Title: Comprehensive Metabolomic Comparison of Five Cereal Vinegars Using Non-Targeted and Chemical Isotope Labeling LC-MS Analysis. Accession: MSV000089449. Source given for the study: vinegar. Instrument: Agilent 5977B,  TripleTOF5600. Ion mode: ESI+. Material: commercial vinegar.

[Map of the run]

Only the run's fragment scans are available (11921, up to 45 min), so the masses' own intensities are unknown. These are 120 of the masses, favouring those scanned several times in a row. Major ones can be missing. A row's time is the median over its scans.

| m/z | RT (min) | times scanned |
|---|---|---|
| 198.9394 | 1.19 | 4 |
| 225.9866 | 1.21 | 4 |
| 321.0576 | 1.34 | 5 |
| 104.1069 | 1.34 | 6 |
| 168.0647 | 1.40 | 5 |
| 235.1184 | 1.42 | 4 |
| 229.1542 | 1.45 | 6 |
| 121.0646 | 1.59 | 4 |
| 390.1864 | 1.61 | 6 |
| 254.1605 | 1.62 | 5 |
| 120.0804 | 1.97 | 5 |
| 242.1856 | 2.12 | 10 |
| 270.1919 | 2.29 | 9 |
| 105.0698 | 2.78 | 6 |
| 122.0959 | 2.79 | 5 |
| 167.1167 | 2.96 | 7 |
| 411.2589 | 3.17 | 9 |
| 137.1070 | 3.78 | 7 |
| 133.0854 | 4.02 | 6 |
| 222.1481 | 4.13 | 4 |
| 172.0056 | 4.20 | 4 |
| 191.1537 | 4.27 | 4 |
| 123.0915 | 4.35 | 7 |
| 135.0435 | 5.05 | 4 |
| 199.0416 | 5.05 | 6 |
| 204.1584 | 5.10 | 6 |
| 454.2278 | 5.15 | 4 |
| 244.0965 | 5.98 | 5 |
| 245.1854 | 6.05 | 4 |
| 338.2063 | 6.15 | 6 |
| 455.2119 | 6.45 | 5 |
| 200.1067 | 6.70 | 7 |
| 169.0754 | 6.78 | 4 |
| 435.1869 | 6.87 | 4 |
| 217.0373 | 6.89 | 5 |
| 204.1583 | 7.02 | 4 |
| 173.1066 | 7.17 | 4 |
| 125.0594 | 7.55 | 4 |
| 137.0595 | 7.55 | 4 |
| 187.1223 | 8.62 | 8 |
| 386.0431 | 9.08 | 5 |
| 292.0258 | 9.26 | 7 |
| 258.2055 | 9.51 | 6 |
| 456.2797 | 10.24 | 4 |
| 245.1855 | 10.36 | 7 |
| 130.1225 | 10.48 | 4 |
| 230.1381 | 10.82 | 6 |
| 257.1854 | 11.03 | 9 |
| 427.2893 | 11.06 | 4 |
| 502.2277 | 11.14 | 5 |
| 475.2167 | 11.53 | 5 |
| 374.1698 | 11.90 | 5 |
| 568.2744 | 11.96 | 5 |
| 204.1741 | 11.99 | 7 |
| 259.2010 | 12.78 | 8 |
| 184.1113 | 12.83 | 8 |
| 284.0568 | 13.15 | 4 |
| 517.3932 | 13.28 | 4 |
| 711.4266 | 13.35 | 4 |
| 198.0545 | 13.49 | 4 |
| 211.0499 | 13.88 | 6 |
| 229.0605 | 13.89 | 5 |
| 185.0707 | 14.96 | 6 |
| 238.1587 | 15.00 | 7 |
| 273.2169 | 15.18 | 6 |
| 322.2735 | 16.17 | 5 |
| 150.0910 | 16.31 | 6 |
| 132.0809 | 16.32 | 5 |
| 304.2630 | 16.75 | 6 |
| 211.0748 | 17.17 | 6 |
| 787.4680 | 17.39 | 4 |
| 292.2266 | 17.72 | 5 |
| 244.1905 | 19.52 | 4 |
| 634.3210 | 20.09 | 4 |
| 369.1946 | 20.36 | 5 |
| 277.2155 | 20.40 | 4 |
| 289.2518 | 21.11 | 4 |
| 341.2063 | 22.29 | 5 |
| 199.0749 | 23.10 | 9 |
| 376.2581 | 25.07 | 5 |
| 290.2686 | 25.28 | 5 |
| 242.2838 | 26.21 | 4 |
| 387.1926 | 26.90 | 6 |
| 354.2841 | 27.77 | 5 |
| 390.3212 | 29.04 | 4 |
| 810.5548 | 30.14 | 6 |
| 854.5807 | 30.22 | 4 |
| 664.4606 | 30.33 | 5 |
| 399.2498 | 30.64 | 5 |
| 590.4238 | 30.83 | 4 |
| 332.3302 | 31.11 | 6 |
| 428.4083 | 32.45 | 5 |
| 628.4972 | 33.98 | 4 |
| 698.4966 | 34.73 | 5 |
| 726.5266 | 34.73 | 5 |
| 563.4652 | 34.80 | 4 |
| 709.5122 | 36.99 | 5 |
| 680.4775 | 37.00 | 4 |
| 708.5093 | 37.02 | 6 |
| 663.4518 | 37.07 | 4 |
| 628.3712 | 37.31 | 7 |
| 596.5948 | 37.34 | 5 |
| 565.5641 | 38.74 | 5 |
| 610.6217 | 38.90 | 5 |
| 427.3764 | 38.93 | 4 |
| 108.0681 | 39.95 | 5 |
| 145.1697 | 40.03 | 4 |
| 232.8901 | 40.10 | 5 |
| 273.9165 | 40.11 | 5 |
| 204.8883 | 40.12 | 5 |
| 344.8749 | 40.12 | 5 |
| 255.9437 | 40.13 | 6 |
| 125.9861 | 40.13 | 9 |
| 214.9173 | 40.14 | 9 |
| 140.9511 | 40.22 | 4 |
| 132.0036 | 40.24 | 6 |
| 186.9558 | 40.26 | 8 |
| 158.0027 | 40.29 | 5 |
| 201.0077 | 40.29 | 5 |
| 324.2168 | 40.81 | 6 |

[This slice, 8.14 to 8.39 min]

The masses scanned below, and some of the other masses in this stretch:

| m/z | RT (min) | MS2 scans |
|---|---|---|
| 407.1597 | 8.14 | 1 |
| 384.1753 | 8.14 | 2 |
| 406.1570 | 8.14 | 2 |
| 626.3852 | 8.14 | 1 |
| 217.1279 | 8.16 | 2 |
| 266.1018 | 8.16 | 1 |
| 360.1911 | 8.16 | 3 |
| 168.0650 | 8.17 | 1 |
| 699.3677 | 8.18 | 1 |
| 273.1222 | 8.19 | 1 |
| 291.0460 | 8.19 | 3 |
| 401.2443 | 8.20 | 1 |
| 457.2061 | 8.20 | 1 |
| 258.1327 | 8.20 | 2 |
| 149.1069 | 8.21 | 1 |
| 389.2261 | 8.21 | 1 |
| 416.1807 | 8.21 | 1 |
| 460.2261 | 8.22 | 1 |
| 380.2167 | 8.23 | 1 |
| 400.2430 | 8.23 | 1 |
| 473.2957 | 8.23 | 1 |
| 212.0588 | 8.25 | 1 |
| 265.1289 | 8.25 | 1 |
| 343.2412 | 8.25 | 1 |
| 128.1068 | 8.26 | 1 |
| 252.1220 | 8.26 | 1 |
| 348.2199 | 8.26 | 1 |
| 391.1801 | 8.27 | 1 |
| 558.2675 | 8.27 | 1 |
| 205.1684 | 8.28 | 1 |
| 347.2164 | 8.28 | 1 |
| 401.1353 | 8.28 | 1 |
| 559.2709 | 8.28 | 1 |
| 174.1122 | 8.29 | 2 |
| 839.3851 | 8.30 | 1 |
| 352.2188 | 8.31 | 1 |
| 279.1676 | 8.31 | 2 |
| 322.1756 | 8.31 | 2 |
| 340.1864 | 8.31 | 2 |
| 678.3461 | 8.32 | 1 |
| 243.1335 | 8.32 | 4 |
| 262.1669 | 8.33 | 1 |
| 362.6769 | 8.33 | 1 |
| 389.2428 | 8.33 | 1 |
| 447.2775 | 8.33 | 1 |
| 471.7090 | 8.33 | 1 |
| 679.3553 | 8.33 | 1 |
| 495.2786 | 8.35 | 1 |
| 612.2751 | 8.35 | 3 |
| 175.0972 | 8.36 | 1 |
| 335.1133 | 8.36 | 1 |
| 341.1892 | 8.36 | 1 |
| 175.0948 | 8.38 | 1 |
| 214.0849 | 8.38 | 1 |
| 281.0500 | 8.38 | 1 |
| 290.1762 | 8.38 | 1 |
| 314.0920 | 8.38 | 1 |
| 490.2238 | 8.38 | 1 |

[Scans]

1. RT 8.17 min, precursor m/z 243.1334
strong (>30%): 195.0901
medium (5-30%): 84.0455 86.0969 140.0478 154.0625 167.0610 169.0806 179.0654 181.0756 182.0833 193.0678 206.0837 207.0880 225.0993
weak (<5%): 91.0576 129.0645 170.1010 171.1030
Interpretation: Best ion formula, uncertain: C11H19N2O4+.
Annotated peaks:
  m/z 225.0993 C11H15NO4+•
  m/z 207.0880 C11H13NO3+•
  m/z 195.0901 C10H13NO3+•
  m/z 86.0969 C5H12N+
  m/z 84.0455 C4H6NO+

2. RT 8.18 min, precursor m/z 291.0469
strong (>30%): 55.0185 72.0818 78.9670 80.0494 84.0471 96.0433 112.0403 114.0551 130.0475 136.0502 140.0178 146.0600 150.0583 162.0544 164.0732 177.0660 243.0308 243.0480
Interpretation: By mass alone: 80.0494 C5H6N+, 72.0818 C4H10N+, 55.0185 C3H3O+.

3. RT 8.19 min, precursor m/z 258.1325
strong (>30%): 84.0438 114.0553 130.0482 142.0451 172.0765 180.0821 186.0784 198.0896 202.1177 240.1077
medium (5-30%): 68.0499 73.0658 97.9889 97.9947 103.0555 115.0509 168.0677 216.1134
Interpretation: By mass alone: 114.0553 C5H8NO2+, 73.0658 C4H9O+, 68.0499 C4H6N+.

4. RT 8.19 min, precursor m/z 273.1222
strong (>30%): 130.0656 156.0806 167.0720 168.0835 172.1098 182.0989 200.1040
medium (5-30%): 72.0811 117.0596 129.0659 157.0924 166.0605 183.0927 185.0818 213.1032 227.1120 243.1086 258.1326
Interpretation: Ion C15H17N2O3+, likely [M+H]+ of C15H16N2O3; structure open.

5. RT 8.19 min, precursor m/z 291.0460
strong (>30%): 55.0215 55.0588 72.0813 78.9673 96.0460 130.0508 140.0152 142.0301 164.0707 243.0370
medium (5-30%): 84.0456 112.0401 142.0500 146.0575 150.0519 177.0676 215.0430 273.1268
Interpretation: Best ion formula, uncertain: C10H15N2O4S2+.

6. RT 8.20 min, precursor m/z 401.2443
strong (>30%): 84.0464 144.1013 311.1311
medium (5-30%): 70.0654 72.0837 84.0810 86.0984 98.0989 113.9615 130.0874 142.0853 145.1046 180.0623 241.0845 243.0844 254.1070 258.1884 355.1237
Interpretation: Best ion formula, uncertain: C19H34N3O6+. The selected precursor is its M+1 isotope peak.

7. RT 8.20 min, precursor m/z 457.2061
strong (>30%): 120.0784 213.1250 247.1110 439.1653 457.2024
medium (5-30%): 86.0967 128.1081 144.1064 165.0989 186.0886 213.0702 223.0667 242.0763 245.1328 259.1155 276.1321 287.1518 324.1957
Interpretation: By mass alone: 128.1081 C7H14NO+, 86.0967 C5H12N+. Possible markers: 86.0967 (leucine or isoleucine immonium).

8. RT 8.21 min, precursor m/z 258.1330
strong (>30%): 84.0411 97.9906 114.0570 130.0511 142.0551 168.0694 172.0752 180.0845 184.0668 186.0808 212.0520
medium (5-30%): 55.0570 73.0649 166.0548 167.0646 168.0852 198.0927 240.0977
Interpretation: No confident match or formula.

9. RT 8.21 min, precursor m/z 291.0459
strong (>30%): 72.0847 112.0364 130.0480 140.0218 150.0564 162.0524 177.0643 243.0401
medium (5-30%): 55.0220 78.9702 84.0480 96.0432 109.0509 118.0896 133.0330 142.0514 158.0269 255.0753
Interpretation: Best ion formula, uncertain: C10H15N2O4S2+.

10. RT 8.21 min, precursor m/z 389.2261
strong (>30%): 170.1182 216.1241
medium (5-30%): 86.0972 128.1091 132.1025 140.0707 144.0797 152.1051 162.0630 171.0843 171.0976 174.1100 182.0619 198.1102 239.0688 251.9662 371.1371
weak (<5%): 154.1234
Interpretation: By mass alone: 132.1025 C6H14NO2+, 86.0972 C5H12N+. Possible markers: 86.0972 (leucine or isoleucine immonium).

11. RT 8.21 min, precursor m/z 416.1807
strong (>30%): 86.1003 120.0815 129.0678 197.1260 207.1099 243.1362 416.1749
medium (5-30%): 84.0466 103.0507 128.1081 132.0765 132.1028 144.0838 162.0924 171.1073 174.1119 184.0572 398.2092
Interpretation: By mass alone: 132.1028 C6H14NO2+, 128.1081 C7H14NO+, 120.0815 C8H10N+. Possible markers: 120.0815 (phenylalanine immonium).

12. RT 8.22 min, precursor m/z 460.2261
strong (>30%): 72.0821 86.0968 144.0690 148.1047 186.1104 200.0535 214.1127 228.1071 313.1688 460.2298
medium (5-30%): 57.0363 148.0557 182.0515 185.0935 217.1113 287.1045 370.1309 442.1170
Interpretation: By mass alone: 86.0968 C5H12N+. Possible markers: 86.0968 (leucine or isoleucine immonium).

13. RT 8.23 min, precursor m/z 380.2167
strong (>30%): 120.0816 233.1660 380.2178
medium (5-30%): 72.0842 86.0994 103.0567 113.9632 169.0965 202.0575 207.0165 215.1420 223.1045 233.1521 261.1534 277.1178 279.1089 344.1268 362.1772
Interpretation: Ion C19H30N3O5+, likely [M+H]+ of C19H29N3O5; structure open.
Ranked candidates for C19H29N3O5 [M+H]+:
  Phe-Leu-Thr, CC(C)CC(NC(=O)C(N)Cc1ccccc1)C(=O)NC(C(=O)O)C(C)O 15%
  Leu-Phe-Thr, CC(C)CC(N)C(=O)NC(Cc1ccccc1)C(=O)NC(C(=O)O)C(C)O 12%
  Phe-Ile-Thr, CCC(C)C(NC(=O)C(N)Cc1ccccc1)C(=O)NC(C(=O)O)C(C)O 7%
  Phe-Thr-Leu, CC(C)CC(NC(=O)C(NC(=O)C(N)Cc1ccccc1)C(C)O)C(=O)O 3%
  Thr-Leu-Phe, CC(C)CC(NC(=O)C(N)C(C)O)C(=O)NC(Cc1ccccc1)C(=O)O 3%
  something else 60%
Annotated peaks:
  m/z 380.2178 precursor
  m/z 277.1178 C14H17N2O4+
  m/z 233.1660 C14H21N2O+
  m/z 233.1521 C13H19N3O+•
  m/z 207.0165 C9H5NO5+•
  m/z 202.0575 C7H10N2O5+•
  m/z 169.0965 C8H13N2O2+
  m/z 120.0816 C8H10N+

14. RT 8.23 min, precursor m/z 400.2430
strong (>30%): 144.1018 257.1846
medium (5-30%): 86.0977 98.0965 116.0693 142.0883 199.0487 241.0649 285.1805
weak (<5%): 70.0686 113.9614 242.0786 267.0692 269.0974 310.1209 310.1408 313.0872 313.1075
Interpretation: Ion C19H34N3O6+, likely [M+H]+ of C19H33N3O6; structure open. Class: Carboxylic acids and derivatives.
Annotated peaks:
  m/z 285.1805 C14H25N2O4+
  m/z 257.1846 C13H25N2O3+
  m/z 144.1018 C7H14NO2+
  m/z 98.0965 C6H12N+

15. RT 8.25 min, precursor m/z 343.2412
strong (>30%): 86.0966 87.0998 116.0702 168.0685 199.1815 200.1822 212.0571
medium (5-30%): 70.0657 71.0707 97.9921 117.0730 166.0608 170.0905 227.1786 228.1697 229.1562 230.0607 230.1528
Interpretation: [M+H]+ of C17H31N3O4; a weak lead is Ile-Ile-Pro, CCC(C)C(N)C(=O)NC(C(=O)N1CCCC1C(=O)O)C(C)CC or something close to it. The selected precursor is its M+1 isotope peak.

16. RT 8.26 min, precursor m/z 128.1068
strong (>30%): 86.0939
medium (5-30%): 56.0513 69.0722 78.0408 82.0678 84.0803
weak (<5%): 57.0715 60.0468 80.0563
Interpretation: Best ion formula, uncertain: C7H14NO+. The call may need more than this one scan. Some main peaks are unassigned, so the spectrum may be mixed.

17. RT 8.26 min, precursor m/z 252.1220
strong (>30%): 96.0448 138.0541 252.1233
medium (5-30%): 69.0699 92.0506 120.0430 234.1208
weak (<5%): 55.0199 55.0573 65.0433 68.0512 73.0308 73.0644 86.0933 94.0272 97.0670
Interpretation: The ion is C13H18NO4+.
Annotated peaks:
  m/z 252.1233 precursor
  m/z 138.0541 C7H8NO2+
  m/z 96.0448 C5H6NO+
  m/z 92.0506 C6H6N+
  m/z 73.0644 C4H9O+
  m/z 69.0699 C5H9+

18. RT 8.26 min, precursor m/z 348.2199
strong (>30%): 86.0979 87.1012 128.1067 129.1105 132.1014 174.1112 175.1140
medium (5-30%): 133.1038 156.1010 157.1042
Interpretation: The ion is C16H31N2O6+. The selected precursor is its M+1 isotope peak.

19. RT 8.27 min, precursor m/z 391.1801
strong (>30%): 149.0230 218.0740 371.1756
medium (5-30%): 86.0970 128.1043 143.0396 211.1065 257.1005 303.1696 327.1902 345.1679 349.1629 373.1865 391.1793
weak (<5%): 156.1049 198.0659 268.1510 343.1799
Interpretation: Precursor loses HF to 371.1756. By mass alone: 86.0970 C5H12N+.

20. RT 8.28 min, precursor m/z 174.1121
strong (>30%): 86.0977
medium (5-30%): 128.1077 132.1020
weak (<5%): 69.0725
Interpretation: Precursor loses C2H2O to 132.1020, CH2O2 to 128.1077. By mass alone: 128.1077 C7H14NO+.

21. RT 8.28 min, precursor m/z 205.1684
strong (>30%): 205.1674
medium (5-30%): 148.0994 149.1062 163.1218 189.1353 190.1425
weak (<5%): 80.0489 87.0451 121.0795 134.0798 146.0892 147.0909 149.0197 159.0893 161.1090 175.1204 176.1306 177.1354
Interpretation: Precursor loses C3H6 to 163.1218, C4H8 to 149.1062.

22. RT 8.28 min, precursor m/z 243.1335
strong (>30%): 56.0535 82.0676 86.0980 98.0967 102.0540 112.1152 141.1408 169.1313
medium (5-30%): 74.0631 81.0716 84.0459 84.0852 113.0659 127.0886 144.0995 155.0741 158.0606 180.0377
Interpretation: Best ion formula, uncertain: C11H19N2O4+. This scan alone may not settle the call. Some main peaks are unassigned, so the spectrum may be mixed.

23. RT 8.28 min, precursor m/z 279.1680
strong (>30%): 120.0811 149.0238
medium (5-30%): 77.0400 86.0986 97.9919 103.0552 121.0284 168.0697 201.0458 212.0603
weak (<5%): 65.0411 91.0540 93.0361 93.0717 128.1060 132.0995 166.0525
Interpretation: Ion C15H23N2O3+, likely [M+H]+ of C15H22N2O3; structure open.
Ranked candidates for C15H22N2O3 [M+H]+:
  H-Leu-Phe-OH, CC(C)CC(N)C(=O)NC(Cc1ccccc1)C(=O)O 5%
  H-Phe-Leu-OH, CC(C)CC(NC(=O)C(N)Cc1ccccc1)C(=O)O 5%
  something else 90%
Annotated peaks:
  m/z 149.0238 C8H5O3+
  m/z 121.0284 C7H5O2+
  m/z 120.0811 C8H10N+
  m/z 103.0552 C8H7+
  m/z 91.0540 C7H7+

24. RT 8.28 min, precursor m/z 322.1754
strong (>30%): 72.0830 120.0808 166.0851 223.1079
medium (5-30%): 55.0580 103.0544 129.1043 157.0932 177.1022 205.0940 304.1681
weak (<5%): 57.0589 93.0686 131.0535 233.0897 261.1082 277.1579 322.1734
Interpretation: The ion is C16H24N3O4+. Another ion of the same compound would help confirm this.

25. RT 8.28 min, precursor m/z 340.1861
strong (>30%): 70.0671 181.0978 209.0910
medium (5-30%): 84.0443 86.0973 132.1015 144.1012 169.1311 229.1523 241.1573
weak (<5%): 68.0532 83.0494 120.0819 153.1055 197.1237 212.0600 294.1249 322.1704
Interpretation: [M+H]+ of C16H25N3O5; a weak lead is CCC(C)C(NC(=O)C1CCC(=O)N1)C(=O)N1CCCC1C(=O)O or something close to it.
Ranked candidates for C16H25N3O5 [M+H]+:
  CCC(C)C(NC(=O)C1CCC(=O)N1)C(=O)N1CCCC1C(=O)O 6%
  CC(C)CC(NC(=O)C1CCCN1C(=O)C1CCC(=O)N1)C(=O)O (in silico) 3%
  CCC(C)C(NC(=O)C1CCCN1C(=O)C1CCC(=O)N1)C(=O)O (in silico) 3%
  something else 88%
Annotated peaks:
  m/z 209.0910 C10H13N2O3+
  m/z 181.0978 C9H13N2O2+
  m/z 144.1012 C7H14NO2+
  m/z 132.1015 C6H14NO2+
  m/z 86.0973 C5H12N+
  m/z 84.0443 C4H6NO+

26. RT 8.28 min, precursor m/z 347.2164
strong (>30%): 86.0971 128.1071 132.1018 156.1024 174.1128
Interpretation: The ion is C16H31N2O6+.
Annotated peaks:
  m/z 174.1128 C8H16NO3+
  m/z 156.1024 C8H14NO2+
  m/z 132.1018 C6H14NO2+
  m/z 128.1071 C7H14NO+
  m/z 86.0971 C5H12N+

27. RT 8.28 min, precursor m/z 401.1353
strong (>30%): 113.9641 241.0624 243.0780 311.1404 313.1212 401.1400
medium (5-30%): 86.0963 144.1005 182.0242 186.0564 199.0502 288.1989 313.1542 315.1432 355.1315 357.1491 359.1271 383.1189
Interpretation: Precursor loses C2H2O to 359.1271, CH2O2 to 355.1315. By mass alone: 86.0963 C5H12N+. Formula candidates: C17H25N2O7S+ 0.18.

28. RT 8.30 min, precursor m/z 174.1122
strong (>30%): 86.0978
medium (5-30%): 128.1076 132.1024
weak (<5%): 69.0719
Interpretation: Precursor loses C2H2O to 132.1024, CH2O2 to 128.1076. By mass alone: 128.1076 C7H14NO+.

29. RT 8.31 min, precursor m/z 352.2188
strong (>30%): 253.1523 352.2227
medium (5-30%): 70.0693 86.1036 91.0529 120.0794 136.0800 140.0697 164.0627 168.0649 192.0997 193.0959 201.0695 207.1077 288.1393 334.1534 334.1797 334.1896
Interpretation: Best ion formula, uncertain: C16H31N3NaO4+. The call may need more than this one scan.
Annotated peaks:
  m/z 352.2227 precursor
  m/z 253.1523 C11H22N2NaO3+ loss of C5H9NO
  m/z 192.0997 C9H15NNaO2+
  m/z 168.0649 C8H10NO3+
  m/z 164.0627 C13H8+•
  m/z 140.0697 C7H10NO2+
  m/z 120.0794 C6H11NNa+

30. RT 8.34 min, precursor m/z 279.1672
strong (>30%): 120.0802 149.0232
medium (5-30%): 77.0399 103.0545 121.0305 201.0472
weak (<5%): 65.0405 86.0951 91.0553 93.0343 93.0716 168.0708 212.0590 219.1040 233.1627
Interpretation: Ion C15H23N2O3+, likely [M+H]+ of C15H22N2O3; structure open. Class: Carboxylic acids and derivatives.
Ranked candidates for C15H22N2O3 [M+H]+:
  H-Leu-Phe-OH, CC(C)CC(N)C(=O)NC(Cc1ccccc1)C(=O)O 5%
  H-Phe-Leu-OH, CC(C)CC(NC(=O)C(N)Cc1ccccc1)C(=O)O 5%
  something else 90%
Annotated peaks:
  m/z 149.0232 C8H5O3+
  m/z 120.0802 C8H10N+
  m/z 103.0545 C8H7+
  m/z 93.0343 C6H5O+

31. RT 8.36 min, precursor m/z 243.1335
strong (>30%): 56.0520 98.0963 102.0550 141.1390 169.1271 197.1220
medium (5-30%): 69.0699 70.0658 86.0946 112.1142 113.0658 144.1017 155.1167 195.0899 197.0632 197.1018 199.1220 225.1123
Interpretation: Ion C11H19N2O4+, likely [M+H]+ of C11H18N2O4; structure open.

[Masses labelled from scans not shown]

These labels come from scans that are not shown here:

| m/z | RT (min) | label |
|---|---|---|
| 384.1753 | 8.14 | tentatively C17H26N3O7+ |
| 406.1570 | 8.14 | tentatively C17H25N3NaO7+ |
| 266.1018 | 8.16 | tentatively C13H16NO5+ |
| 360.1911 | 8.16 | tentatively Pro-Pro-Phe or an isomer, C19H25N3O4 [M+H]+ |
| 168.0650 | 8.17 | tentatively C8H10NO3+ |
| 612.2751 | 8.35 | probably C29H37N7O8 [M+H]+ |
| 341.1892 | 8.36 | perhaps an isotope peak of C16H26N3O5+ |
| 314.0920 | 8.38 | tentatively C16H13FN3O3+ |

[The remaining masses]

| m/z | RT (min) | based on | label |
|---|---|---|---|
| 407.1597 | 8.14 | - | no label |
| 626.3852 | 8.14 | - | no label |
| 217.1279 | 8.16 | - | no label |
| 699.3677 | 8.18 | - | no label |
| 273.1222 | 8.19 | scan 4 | probably C15H16N2O3 [M+H]+ |
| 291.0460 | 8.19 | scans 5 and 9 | tentatively C10H15N2O4S2+ |
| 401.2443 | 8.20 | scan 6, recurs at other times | perhaps an isotope peak of C19H34N3O6+ (perhaps background, or a peak's tail) |
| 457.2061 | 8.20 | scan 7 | no label |
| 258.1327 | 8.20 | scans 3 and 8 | no label |
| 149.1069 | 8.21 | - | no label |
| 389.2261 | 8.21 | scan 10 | no label |
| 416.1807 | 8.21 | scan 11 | no label |
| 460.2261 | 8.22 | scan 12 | no label |
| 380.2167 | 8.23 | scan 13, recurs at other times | probably C19H29N3O5 [M+H]+ (perhaps background, or a peak's tail) |
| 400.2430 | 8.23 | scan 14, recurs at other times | probably C19H33N3O6 [M+H]+ (perhaps background, or a peak's tail) |
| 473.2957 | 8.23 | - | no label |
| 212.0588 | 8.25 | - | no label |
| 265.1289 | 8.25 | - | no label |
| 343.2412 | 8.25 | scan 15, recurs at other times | perhaps an isotope peak of C17H32N3O4+ (perhaps background, or a peak's tail) |
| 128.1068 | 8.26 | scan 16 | tentatively C7H14NO+ (the spectrum may be mixed) |
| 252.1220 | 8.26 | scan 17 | C13H18NO4+ |
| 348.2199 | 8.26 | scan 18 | perhaps an isotope peak of C16H31N2O6+ |
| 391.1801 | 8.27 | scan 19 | no label |
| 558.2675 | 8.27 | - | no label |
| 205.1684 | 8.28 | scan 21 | no label |
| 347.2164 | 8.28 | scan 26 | C16H31N2O6+ |
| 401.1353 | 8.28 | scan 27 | no label |
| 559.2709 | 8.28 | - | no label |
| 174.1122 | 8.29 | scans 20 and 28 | no label |
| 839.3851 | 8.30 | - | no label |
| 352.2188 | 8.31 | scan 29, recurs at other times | tentatively C16H31N3NaO4+ (perhaps background, or a peak's tail) |
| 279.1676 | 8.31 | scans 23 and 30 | probably C15H22N2O3 [M+H]+ |
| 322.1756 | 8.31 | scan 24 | probably C16H24N3O4+ |
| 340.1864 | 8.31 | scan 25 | tentatively CCC(C)C(NC(=O)C1CCC(=O)N1)C(=O)N1CCCC1C(=O)O or an isomer, C16H25N3O5 [M+H]+ |
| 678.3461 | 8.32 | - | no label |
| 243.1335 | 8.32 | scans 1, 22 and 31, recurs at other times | probably C11H18N2O4 [M+H]+ (perhaps background, or a peak's tail) |
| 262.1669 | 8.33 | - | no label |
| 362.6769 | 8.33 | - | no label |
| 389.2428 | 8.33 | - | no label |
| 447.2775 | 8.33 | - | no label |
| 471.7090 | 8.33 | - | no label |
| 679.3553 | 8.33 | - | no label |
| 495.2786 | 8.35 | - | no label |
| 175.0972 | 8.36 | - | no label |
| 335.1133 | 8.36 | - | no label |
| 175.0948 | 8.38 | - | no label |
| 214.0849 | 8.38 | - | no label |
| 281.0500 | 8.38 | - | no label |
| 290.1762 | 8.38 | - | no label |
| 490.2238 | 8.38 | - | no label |